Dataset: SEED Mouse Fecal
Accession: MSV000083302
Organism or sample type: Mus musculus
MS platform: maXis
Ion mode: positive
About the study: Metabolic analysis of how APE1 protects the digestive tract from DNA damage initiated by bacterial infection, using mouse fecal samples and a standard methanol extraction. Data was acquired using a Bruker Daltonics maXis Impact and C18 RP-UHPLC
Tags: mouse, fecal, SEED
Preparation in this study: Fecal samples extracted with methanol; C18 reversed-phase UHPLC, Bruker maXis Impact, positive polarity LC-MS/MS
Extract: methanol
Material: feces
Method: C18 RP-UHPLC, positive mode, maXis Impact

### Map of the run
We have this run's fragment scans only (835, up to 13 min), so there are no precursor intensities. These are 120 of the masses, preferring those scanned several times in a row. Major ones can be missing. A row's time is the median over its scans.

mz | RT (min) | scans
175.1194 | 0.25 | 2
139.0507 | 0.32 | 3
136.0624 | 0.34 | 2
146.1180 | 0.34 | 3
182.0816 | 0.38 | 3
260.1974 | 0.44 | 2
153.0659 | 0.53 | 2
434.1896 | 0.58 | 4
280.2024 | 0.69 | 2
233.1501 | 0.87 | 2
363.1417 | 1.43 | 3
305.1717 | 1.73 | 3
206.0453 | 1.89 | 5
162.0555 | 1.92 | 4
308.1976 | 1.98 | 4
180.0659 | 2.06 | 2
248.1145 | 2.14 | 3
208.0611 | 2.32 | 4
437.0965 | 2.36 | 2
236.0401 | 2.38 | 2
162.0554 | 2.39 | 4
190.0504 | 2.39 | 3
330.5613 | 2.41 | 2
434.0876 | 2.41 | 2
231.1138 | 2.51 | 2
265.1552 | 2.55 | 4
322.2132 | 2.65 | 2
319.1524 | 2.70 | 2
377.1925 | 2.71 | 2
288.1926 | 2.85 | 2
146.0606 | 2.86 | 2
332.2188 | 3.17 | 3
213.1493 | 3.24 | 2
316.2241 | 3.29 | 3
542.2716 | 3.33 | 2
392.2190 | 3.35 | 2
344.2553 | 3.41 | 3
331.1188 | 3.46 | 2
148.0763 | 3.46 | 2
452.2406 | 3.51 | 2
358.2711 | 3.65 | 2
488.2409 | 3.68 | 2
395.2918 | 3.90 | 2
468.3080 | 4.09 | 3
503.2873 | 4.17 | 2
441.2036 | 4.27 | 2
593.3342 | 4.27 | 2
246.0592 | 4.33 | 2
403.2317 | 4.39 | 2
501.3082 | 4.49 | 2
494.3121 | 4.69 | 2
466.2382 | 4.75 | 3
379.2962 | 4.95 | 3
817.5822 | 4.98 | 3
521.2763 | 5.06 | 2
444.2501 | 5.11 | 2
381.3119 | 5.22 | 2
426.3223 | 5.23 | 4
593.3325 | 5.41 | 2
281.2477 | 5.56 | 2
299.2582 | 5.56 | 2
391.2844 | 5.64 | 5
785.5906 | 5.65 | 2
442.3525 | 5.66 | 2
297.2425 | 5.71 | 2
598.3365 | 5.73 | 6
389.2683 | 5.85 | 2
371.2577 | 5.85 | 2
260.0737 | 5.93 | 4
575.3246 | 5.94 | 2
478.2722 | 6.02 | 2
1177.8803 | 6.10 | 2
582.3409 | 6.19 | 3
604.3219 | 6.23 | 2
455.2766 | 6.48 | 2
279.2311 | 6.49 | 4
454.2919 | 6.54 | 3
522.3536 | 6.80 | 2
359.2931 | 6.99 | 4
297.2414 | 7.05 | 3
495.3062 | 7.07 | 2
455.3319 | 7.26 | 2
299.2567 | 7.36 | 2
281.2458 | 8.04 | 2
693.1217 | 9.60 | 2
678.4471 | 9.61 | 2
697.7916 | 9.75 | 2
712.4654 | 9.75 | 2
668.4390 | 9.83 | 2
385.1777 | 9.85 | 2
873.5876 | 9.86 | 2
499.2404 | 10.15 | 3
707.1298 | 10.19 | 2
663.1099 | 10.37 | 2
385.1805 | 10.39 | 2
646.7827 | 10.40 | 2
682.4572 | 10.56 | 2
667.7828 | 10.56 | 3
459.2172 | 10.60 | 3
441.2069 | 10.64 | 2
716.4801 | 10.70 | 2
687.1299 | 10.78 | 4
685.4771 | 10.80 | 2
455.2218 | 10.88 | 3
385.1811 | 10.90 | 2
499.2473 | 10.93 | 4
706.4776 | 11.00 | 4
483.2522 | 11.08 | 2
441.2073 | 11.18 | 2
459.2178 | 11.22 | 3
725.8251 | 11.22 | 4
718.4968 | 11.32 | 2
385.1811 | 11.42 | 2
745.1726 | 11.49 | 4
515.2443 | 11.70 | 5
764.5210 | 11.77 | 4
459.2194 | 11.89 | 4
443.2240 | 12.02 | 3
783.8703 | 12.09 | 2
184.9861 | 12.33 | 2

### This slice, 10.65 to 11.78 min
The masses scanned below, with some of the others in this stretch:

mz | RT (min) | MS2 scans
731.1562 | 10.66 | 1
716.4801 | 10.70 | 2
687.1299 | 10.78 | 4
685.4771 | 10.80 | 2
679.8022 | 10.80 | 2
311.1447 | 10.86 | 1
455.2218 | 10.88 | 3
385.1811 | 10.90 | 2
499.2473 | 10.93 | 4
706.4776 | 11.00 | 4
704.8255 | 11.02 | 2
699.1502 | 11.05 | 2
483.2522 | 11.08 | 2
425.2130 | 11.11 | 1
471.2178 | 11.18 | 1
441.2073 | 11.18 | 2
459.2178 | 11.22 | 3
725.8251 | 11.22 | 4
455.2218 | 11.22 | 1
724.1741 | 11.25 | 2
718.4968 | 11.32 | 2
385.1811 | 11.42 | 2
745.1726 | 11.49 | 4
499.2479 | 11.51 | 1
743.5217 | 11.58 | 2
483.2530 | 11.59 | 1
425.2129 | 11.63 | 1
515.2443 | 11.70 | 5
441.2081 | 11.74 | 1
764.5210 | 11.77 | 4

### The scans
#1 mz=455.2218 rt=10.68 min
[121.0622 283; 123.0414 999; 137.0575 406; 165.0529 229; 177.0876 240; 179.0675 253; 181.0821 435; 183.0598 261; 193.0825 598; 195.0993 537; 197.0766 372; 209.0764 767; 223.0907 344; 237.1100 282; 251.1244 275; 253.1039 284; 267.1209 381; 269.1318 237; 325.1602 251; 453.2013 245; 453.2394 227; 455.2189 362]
Ion formula probably C21H36NaO9+. This scan alone may not settle the call. Estimated probability 0.72.
Peak formulas, by exact mass: 121.0622 C6H10NaO+ | 123.0414 C5H8NaO2+ | 137.0575 C6H10NaO2+ | 165.0529 C7H10NaO3+ | 177.0876 C9H14NaO2+ | 179.0675 C8H12NaO3+ | 181.0821 C8H14NaO3+ | 193.0825 C9H14NaO3+ | 195.0993 C9H16NaO3+ | 197.0766 C8H14NaO4+ | 209.0764 C9H14NaO4+ | 251.1244 C12H20NaO4+ | 253.1039 C11H18NaO5+ | 325.1602 C15H26NaO6+ (loss of C6H10O3)

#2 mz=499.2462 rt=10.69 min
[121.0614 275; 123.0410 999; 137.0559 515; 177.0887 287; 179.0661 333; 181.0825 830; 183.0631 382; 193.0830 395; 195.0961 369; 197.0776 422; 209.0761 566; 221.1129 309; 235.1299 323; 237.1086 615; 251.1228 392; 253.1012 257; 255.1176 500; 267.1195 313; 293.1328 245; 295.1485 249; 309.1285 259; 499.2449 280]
Ion formula probably C23H40NaO10+. This scan alone may not settle the call. Estimated probability 0.68.
Peak formulas, by exact mass: 121.0614 C6H10NaO+ | 123.0410 C5H8NaO2+ | 137.0559 C6H10NaO2+ | 177.0887 C9H14NaO2+ | 179.0661 C8H12NaO3+ | 181.0825 C8H14NaO3+ | 183.0631 C7H12NaO4+ | 193.0830 C9H14NaO3+ | 197.0776 C8H14NaO4+ | 221.1129 C11H18NaO3+ | 235.1299 C12H20NaO3+ | 237.1086 C11H18NaO4+ | 251.1228 C12H20NaO4+ | 309.1285 C14H22NaO6+ (loss of C9H18O4)

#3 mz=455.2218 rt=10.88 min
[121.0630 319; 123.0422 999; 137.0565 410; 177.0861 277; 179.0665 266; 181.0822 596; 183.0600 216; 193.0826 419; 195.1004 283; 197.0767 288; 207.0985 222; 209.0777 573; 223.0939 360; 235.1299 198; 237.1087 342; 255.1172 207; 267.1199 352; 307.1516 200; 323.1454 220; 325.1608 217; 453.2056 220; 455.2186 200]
Ion C21H36NaO9+, likely [M+Na]+ of C21H36O9; structure open. This scan alone may not settle the call. Estimated probability 0.74.
Peak formulas, by exact mass: 121.0630 C6H10NaO+ | 123.0422 C5H8NaO2+ | 137.0565 C6H10NaO2+ | 179.0665 C8H12NaO3+ | 181.0822 C8H14NaO3+ | 193.0826 C9H14NaO3+ | 197.0767 C8H14NaO4+ | 207.0985 C10H16NaO3+ | 209.0777 C9H14NaO4+ | 223.0939 C10H16NaO4+ | 235.1299 C12H20NaO3+ | 237.1087 C11H18NaO4+ | 267.1199 C12H20NaO5+ (loss of C9H16O4) | 307.1516 C15H24NaO5+ (loss of C6H12O4) | 323.1454 C15H24NaO6+ (loss of C6H12O3) | 325.1608 C15H26NaO6+ (loss of C6H10O3)

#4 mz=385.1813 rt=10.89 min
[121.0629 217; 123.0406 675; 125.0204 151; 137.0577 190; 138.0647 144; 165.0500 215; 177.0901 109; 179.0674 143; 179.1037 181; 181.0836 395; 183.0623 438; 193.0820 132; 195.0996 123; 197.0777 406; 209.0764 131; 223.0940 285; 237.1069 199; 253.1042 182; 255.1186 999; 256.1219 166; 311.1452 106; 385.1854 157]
Ion formula probably C17H30NaO8+. Estimated probability 0.60.
Peak formulas, by exact mass: 121.0629 C6H10NaO+ | 123.0406 C5H8NaO2+ | 125.0204 C4H6NaO3+ | 137.0577 C6H10NaO2+ | 179.0674 C8H12NaO3+ | 179.1037 C9H16NaO2+ | 181.0836 C8H14NaO3+ | 183.0623 C7H12NaO4+ | 193.0820 C9H14NaO3+ (loss of C8H16O5) | 195.0996 C9H16NaO3+ (loss of C8H14O5) | 197.0777 C8H14NaO4+ (loss of C9H16O4) | 209.0764 C9H14NaO4+ (loss of C8H16O4) | 223.0940 C10H16NaO4+ (loss of C7H14O4) | 253.1042 C11H18NaO5+ (loss of C6H12O3) | 255.1186 C11H20NaO5+ (loss of C6H10O3) | 311.1452 C14H24NaO6+ (loss of C3H6O2) | 385.1854 C17H30NaO8+ precursor

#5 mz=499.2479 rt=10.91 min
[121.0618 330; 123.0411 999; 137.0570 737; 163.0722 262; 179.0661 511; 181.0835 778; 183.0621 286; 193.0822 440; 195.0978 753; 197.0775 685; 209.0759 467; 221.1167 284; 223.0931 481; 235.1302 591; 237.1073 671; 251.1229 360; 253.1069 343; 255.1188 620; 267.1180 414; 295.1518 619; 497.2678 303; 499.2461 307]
Ion formula probably C23H40NaO10+. This scan alone may not settle the call. Estimated probability 0.71.
Peak formulas, by exact mass: 121.0618 C6H10NaO+ | 123.0411 C5H8NaO2+ | 137.0570 C6H10NaO2+ | 163.0722 C8H12NaO2+ | 179.0661 C8H12NaO3+ | 181.0835 C8H14NaO3+ | 183.0621 C7H12NaO4+ | 193.0822 C9H14NaO3+ | 195.0978 C9H16NaO3+ | 197.0775 C8H14NaO4+ | 223.0931 C10H16NaO4+ | 235.1302 C12H20NaO3+ | 251.1229 C12H20NaO4+

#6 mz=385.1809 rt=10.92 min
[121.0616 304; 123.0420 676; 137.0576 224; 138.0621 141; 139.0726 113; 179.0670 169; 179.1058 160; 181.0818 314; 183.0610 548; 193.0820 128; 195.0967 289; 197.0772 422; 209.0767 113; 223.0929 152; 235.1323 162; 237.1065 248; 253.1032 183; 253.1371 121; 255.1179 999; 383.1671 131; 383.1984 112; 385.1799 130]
Ion formula probably C17H30NaO8+. Estimated probability 0.60.
Peak formulas, by exact mass: 121.0616 C6H10NaO+ | 123.0420 C5H8NaO2+ | 137.0576 C6H10NaO2+ | 139.0726 C6H12NaO2+ | 179.0670 C8H12NaO3+ | 181.0818 C8H14NaO3+ | 183.0610 C7H12NaO4+ | 193.0820 C9H14NaO3+ (loss of C8H16O5) | 197.0772 C8H14NaO4+ (loss of C9H16O4) | 209.0767 C9H14NaO4+ (loss of C8H16O4) | 223.0929 C10H16NaO4+ (loss of C7H14O4) | 253.1032 C11H18NaO5+ (loss of C6H12O3) | 255.1179 C11H20NaO5+ (loss of C6H10O3) | 385.1799 C17H30NaO8+ precursor

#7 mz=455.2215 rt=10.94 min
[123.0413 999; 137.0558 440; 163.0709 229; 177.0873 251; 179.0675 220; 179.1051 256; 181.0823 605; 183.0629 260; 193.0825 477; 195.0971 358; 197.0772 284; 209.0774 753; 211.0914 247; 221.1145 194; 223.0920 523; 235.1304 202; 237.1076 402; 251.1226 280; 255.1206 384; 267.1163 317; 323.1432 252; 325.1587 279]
Ion formula probably C21H36NaO9+. This scan alone may not settle the call. Estimated probability 0.69.
Peak formulas, by exact mass: 123.0413 C5H8NaO2+ | 137.0558 C6H10NaO2+ | 177.0873 C9H14NaO2+ | 179.0675 C8H12NaO3+ | 181.0823 C8H14NaO3+ | 183.0629 C7H12NaO4+ | 193.0825 C9H14NaO3+ | 197.0772 C8H14NaO4+ | 209.0774 C9H14NaO4+ | 221.1145 C11H18NaO3+ | 223.0920 C10H16NaO4+ | 235.1304 C12H20NaO3+ | 237.1076 C11H18NaO4+

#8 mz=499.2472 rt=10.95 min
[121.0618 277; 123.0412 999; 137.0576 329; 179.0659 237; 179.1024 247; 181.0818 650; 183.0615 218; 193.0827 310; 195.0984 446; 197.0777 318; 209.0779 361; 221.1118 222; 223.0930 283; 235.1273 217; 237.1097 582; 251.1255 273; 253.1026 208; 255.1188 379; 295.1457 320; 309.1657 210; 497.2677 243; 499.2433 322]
Ion formula probably C23H40NaO10+. This scan alone may not settle the call. Estimated probability 0.66.
Peak formulas, by exact mass: 121.0618 C6H10NaO+ | 123.0412 C5H8NaO2+ | 137.0576 C6H10NaO2+ | 181.0818 C8H14NaO3+ | 183.0615 C7H12NaO4+ | 193.0827 C9H14NaO3+ | 195.0984 C9H16NaO3+ | 197.0777 C8H14NaO4+ | 209.0779 C9H14NaO4+ | 223.0930 C10H16NaO4+ | 237.1097 C11H18NaO4+ | 309.1657 C15H26NaO5+ (loss of C8H14O5)

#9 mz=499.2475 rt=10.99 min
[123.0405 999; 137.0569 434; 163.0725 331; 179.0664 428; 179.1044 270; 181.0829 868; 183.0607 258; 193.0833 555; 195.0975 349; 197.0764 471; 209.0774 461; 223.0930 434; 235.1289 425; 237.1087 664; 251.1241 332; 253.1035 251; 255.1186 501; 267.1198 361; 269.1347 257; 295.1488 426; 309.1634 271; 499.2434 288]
Ion formula probably C23H40NaO10+. This scan alone may not settle the call. Estimated probability 0.71.
Peak formulas, by exact mass: 123.0405 C5H8NaO2+ | 137.0569 C6H10NaO2+ | 163.0725 C8H12NaO2+ | 179.0664 C8H12NaO3+ | 179.1044 C9H16NaO2+ | 181.0829 C8H14NaO3+ | 193.0833 C9H14NaO3+ | 195.0975 C9H16NaO3+ | 197.0764 C8H14NaO4+ | 209.0774 C9H14NaO4+ | 223.0930 C10H16NaO4+ | 235.1289 C12H20NaO3+ | 237.1087 C11H18NaO4+ | 251.1241 C12H20NaO4+ | 295.1488 C14H24NaO5+

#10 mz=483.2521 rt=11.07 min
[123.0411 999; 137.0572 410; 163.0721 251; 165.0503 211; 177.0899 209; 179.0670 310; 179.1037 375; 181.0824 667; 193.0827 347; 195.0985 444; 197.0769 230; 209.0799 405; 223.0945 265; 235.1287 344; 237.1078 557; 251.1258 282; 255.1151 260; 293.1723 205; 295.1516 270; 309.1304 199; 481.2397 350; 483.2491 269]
Ion formula probably C23H40NaO9+. This scan alone may not settle the call. Estimated probability 0.56.
Peak formulas, by exact mass: 123.0411 C5H8NaO2+ | 137.0572 C6H10NaO2+ | 163.0721 C8H12NaO2+ | 179.0670 C8H12NaO3+ | 179.1037 C9H16NaO2+ | 181.0824 C8H14NaO3+ | 193.0827 C9H14NaO3+ | 195.0985 C9H16NaO3+ | 197.0769 C8H14NaO4+ | 235.1287 C12H20NaO3+ | 237.1078 C11H18NaO4+ | 309.1304 C14H22NaO6+ (loss of C9H18O3)

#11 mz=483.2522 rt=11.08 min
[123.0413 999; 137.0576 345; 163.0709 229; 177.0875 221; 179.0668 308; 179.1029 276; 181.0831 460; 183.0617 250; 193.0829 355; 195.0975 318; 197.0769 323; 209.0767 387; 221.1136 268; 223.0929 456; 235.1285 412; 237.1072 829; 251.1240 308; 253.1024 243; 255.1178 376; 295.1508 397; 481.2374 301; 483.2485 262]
Ion formula probably C23H40NaO9+. This scan alone may not settle the call. Estimated probability 0.60.
Peak formulas, by exact mass: 123.0413 C5H8NaO2+ | 137.0576 C6H10NaO2+ | 177.0875 C9H14NaO2+ | 179.0668 C8H12NaO3+ | 179.1029 C9H16NaO2+ | 181.0831 C8H14NaO3+ | 183.0617 C7H12NaO4+ | 193.0829 C9H14NaO3+ | 195.0975 C9H16NaO3+ | 197.0769 C8H14NaO4+ | 209.0767 C9H14NaO4+ | 221.1136 C11H18NaO3+ | 223.0929 C10H16NaO4+ | 235.1285 C12H20NaO3+ | 251.1240 C12H20NaO4+ | 295.1508 C14H24NaO5+ (loss of C9H16O4)

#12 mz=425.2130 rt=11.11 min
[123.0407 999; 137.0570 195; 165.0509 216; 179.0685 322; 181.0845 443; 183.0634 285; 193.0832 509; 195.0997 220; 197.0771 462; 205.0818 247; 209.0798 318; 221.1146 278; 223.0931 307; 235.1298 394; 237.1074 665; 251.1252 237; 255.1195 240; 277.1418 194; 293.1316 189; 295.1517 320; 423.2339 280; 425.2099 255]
Ion C20H34NaO8+, likely [M+Na]+ of C20H34O8; structure open. This scan alone may not settle the call. Estimated probability 0.84.
Peak formulas, by exact mass: 123.0407 C5H8NaO2+ | 137.0570 C6H10NaO2+ | 165.0509 C7H10NaO3+ | 193.0832 C9H14NaO3+ | 197.0771 C8H14NaO4+ | 205.0818 C10H14NaO3+ | 221.1146 C11H18NaO3+ | 223.0931 C10H16NaO4+ | 235.1298 C12H20NaO3+ (loss of C8H14O5) | 237.1074 C11H18NaO4+ (loss of C9H16O4) | 251.1252 C12H20NaO4+ (loss of C8H14O4) | 255.1195 C11H20NaO5+ (loss of C9H14O3) | 277.1418 C14H22NaO4+ (loss of C6H12O4)

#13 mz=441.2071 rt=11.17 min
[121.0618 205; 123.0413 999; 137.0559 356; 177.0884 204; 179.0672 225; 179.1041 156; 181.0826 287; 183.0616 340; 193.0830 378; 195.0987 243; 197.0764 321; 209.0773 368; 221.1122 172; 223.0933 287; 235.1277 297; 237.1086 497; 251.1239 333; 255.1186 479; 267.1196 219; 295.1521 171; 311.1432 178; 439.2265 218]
Ion C20H34NaO9+, likely [M+Na]+ of C20H34O9; structure open. This scan alone may not settle the call. Estimated probability 0.74.
Peak formulas, by exact mass: 121.0618 C6H10NaO+ | 123.0413 C5H8NaO2+ | 137.0559 C6H10NaO2+ | 177.0884 C9H14NaO2+ | 179.0672 C8H12NaO3+ | 179.1041 C9H16NaO2+ | 181.0826 C8H14NaO3+ | 183.0616 C7H12NaO4+ | 193.0830 C9H14NaO3+ | 195.0987 C9H16NaO3+ | 209.0773 C9H14NaO4+ | 223.0933 C10H16NaO4+ | 237.1086 C11H18NaO4+ | 251.1239 C12H20NaO4+ (loss of C8H14O5) | 255.1186 C11H20NaO5+ (loss of C9H14O4) | 267.1196 C12H20NaO5+ (loss of C8H14O4) | 295.1521 C14H24NaO5+ (loss of C6H10O4)

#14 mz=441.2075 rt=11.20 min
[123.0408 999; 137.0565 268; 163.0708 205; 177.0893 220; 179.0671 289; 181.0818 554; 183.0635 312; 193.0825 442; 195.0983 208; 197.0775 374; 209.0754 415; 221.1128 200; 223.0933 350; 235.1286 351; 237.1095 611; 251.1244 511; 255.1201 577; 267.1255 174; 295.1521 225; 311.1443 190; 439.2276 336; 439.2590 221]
Ion C20H34NaO9+, likely [M+Na]+ of C20H34O9; structure open. This scan alone may not settle the call. Estimated probability 0.72.
Peak formulas, by exact mass: 123.0408 C5H8NaO2+ | 137.0565 C6H10NaO2+ | 179.0671 C8H12NaO3+ | 181.0818 C8H14NaO3+ | 193.0825 C9H14NaO3+ | 195.0983 C9H16NaO3+ | 197.0775 C8H14NaO4+ | 221.1128 C11H18NaO3+ | 223.0933 C10H16NaO4+ | 235.1286 C12H20NaO3+ | 237.1095 C11H18NaO4+ | 251.1244 C12H20NaO4+ (loss of C8H14O5) | 267.1255 C14H19O5+ | 295.1521 C14H24NaO5+ (loss of C6H10O4) | 311.1443 C14H24NaO6+ (loss of C6H10O3)

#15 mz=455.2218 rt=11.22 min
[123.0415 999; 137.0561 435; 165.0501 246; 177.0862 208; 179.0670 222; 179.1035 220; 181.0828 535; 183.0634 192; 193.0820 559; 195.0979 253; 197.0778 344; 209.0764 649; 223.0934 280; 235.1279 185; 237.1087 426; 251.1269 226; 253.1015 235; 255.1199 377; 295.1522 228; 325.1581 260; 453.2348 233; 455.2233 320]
Ion formula probably C21H36NaO9+. This scan alone may not settle the call. Estimated probability 0.57.
Peak formulas, by exact mass: 123.0415 C5H8NaO2+ | 137.0561 C6H10NaO2+ | 179.0670 C8H12NaO3+ | 179.1035 C9H16NaO2+ | 181.0828 C8H14NaO3+ | 193.0820 C9H14NaO3+ | 195.0979 C9H16NaO3+ | 197.0778 C8H14NaO4+ | 209.0764 C9H14NaO4+ | 223.0934 C10H16NaO4+ | 237.1087 C11H18NaO4+ | 255.1199 C11H20NaO5+

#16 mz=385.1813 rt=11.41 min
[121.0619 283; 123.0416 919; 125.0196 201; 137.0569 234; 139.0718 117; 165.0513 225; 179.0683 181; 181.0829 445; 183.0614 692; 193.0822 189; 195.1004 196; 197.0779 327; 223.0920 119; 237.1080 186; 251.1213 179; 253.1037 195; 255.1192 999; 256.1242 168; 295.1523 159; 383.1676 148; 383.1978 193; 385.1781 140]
Ion formula probably C17H30NaO8+. Estimated probability 0.60.
Peak formulas, by exact mass: 121.0619 C6H10NaO+ | 123.0416 C5H8NaO2+ | 125.0196 C4H6NaO3+ | 137.0569 C6H10NaO2+ | 139.0718 C6H12NaO2+ | 165.0513 C7H10NaO3+ | 179.0683 C8H12NaO3+ | 181.0829 C8H14NaO3+ | 183.0614 C7H12NaO4+ | 193.0822 C9H14NaO3+ (loss of C8H16O5) | 197.0779 C8H14NaO4+ (loss of C9H16O4) | 223.0920 C10H16NaO4+ (loss of C7H14O4) | 237.1080 C11H18NaO4+ (loss of C6H12O4) | 253.1037 C11H18NaO5+ (loss of C6H12O3) | 255.1192 C11H20NaO5+ (loss of C6H10O3)

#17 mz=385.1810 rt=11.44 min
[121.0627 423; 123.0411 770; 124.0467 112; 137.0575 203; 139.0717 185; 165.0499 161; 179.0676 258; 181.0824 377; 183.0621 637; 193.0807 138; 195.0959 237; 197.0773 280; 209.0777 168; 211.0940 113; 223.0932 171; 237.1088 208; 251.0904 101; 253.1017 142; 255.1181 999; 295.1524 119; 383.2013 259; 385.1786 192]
Ion formula probably C17H30NaO8+. Estimated probability 0.60.
Peak formulas, by exact mass: 121.0627 C6H10NaO+ | 123.0411 C5H8NaO2+ | 137.0575 C6H10NaO2+ | 139.0717 C6H12NaO2+ | 179.0676 C8H12NaO3+ | 181.0824 C8H14NaO3+ | 183.0621 C7H12NaO4+ | 197.0773 C8H14NaO4+ (loss of C9H16O4) | 209.0777 C9H14NaO4+ (loss of C8H16O4) | 211.0940 C9H16NaO4+ (loss of C8H14O4) | 223.0932 C10H16NaO4+ (loss of C7H14O4) | 237.1088 C11H18NaO4+ (loss of C6H12O4) | 251.0904 C11H16NaO5+ (loss of C6H14O3) | 255.1181 C11H20NaO5+ (loss of C6H10O3)

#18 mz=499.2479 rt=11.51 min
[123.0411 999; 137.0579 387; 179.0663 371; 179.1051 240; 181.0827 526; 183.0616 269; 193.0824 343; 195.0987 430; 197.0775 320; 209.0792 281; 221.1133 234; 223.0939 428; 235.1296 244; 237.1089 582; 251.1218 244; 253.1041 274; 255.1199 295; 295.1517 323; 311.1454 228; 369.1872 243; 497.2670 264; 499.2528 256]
Ion formula probably C23H40NaO10+. This scan alone may not settle the call. Estimated probability 0.61.
Peak formulas, by exact mass: 123.0411 C5H8NaO2+ | 137.0579 C6H10NaO2+ | 179.0663 C8H12NaO3+ | 181.0827 C8H14NaO3+ | 183.0616 C7H12NaO4+ | 193.0824 C9H14NaO3+ | 195.0987 C9H16NaO3+ | 197.0775 C8H14NaO4+ | 221.1133 C11H18NaO3+ | 223.0939 C10H16NaO4+ | 235.1296 C12H20NaO3+ | 237.1089 C11H18NaO4+ | 311.1454 C14H24NaO6+ (loss of C9H16O4) | 499.2528 C23H40NaO10+ precursor

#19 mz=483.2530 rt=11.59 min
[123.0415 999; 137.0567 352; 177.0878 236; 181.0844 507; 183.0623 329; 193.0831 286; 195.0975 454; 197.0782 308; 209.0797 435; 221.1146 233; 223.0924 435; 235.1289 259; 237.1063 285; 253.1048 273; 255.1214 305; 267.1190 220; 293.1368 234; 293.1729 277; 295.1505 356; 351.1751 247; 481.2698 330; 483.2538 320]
Ion formula probably C23H40NaO9+. This scan alone may not settle the call. Estimated probability 0.62.
Peak formulas, by exact mass: 123.0415 C5H8NaO2+ | 137.0567 C6H10NaO2+ | 177.0878 C9H14NaO2+ | 183.0623 C7H12NaO4+ | 193.0831 C9H14NaO3+ | 195.0975 C9H16NaO3+ | 197.0782 C8H14NaO4+ | 221.1146 C11H18NaO3+ | 223.0924 C10H16NaO4+ | 235.1289 C12H20NaO3+ | 267.1190 C12H20NaO5+ | 293.1368 C14H22NaO5+ (loss of C9H18O4) | 295.1505 C14H24NaO5+ (loss of C9H16O4) | 351.1751 C17H28NaO6+ (loss of C6H12O3) | 483.2538 C23H40NaO9+ precursor

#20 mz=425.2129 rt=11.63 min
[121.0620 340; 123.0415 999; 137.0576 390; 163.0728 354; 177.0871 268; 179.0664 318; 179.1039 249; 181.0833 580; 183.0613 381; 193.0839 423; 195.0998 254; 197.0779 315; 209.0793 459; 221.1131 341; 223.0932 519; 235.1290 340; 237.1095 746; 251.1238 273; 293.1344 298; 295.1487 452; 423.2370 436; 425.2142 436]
Ion C20H34NaO8+, likely [M+Na]+ of C20H34O8; structure open. This scan alone may not settle the call. Estimated probability 0.83.
Peak formulas, by exact mass: 121.0620 C6H10NaO+ | 123.0415 C5H8NaO2+ | 137.0576 C6H10NaO2+ | 163.0728 C8H12NaO2+ | 177.0871 C9H14NaO2+ | 179.0664 C8H12NaO3+ | 179.1039 C9H16NaO2+ | 181.0833 C8H14NaO3+ | 183.0613 C7H12NaO4+ | 193.0839 C9H14NaO3+ | 197.0779 C8H14NaO4+ | 221.1131 C11H18NaO3+ | 223.0932 C10H16NaO4+ | 235.1290 C12H20NaO3+ (loss of C8H14O5) | 237.1095 C11H18NaO4+ (loss of C9H16O4) | 251.1238 C12H20NaO4+ (loss of C8H14O4) | 293.1344 C14H22NaO5+ (loss of C6H12O3) | 295.1487 C14H24NaO5+ (loss of C6H10O3) | 425.2142 C20H34NaO8+ precursor

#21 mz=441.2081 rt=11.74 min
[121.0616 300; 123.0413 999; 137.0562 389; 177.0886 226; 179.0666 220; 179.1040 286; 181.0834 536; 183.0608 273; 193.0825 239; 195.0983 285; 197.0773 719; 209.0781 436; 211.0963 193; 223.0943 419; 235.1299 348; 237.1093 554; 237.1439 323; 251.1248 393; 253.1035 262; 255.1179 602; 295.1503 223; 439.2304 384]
Ion formula probably C20H34NaO9+. This scan alone may not settle the call. Estimated probability 0.79.
Peak formulas, by exact mass: 121.0616 C6H10NaO+ | 123.0413 C5H8NaO2+ | 137.0562 C6H10NaO2+ | 177.0886 C9H14NaO2+ | 179.0666 C8H12NaO3+ | 179.1040 C9H16NaO2+ | 181.0834 C8H14NaO3+ | 193.0825 C9H14NaO3+ | 195.0983 C9H16NaO3+ | 197.0773 C8H14NaO4+ | 209.0781 C9H14NaO4+ | 235.1299 C12H20NaO3+ | 237.1093 C11H18NaO4+ | 237.1439 C12H22NaO3+ | 251.1248 C12H20NaO4+ (loss of C8H14O5) | 253.1035 C11H18NaO5+ (loss of C9H16O4) | 255.1179 C11H20NaO5+ (loss of C9H14O4) | 295.1503 C14H24NaO5+ (loss of C6H10O4)

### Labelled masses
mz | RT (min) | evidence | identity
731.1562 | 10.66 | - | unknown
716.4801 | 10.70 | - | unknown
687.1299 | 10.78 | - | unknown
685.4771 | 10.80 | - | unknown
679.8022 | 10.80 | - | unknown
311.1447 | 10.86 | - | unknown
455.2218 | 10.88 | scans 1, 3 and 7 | probably C21H36O9 [M+Na]+
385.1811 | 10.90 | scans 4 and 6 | tentatively C17H30NaO8+
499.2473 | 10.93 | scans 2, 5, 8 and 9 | tentatively C23H40NaO10+
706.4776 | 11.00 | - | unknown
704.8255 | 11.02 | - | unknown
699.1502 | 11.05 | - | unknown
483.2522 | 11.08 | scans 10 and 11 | tentatively C23H40NaO9+
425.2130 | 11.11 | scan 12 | probably C20H34O8 [M+Na]+
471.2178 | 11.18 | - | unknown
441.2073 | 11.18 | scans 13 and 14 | probably C20H34O9 [M+Na]+
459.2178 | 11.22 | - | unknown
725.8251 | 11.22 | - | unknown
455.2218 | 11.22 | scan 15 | tentatively C21H36NaO9+
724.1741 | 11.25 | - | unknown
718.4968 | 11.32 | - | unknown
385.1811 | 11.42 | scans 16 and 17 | tentatively C17H30NaO8+
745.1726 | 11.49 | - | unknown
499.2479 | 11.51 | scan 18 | tentatively C23H40NaO10+
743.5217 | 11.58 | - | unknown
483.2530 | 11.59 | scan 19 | tentatively C23H40NaO9+
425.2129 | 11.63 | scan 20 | probably C20H34O8 [M+Na]+
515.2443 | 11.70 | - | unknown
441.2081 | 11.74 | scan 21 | tentatively C20H34NaO9+
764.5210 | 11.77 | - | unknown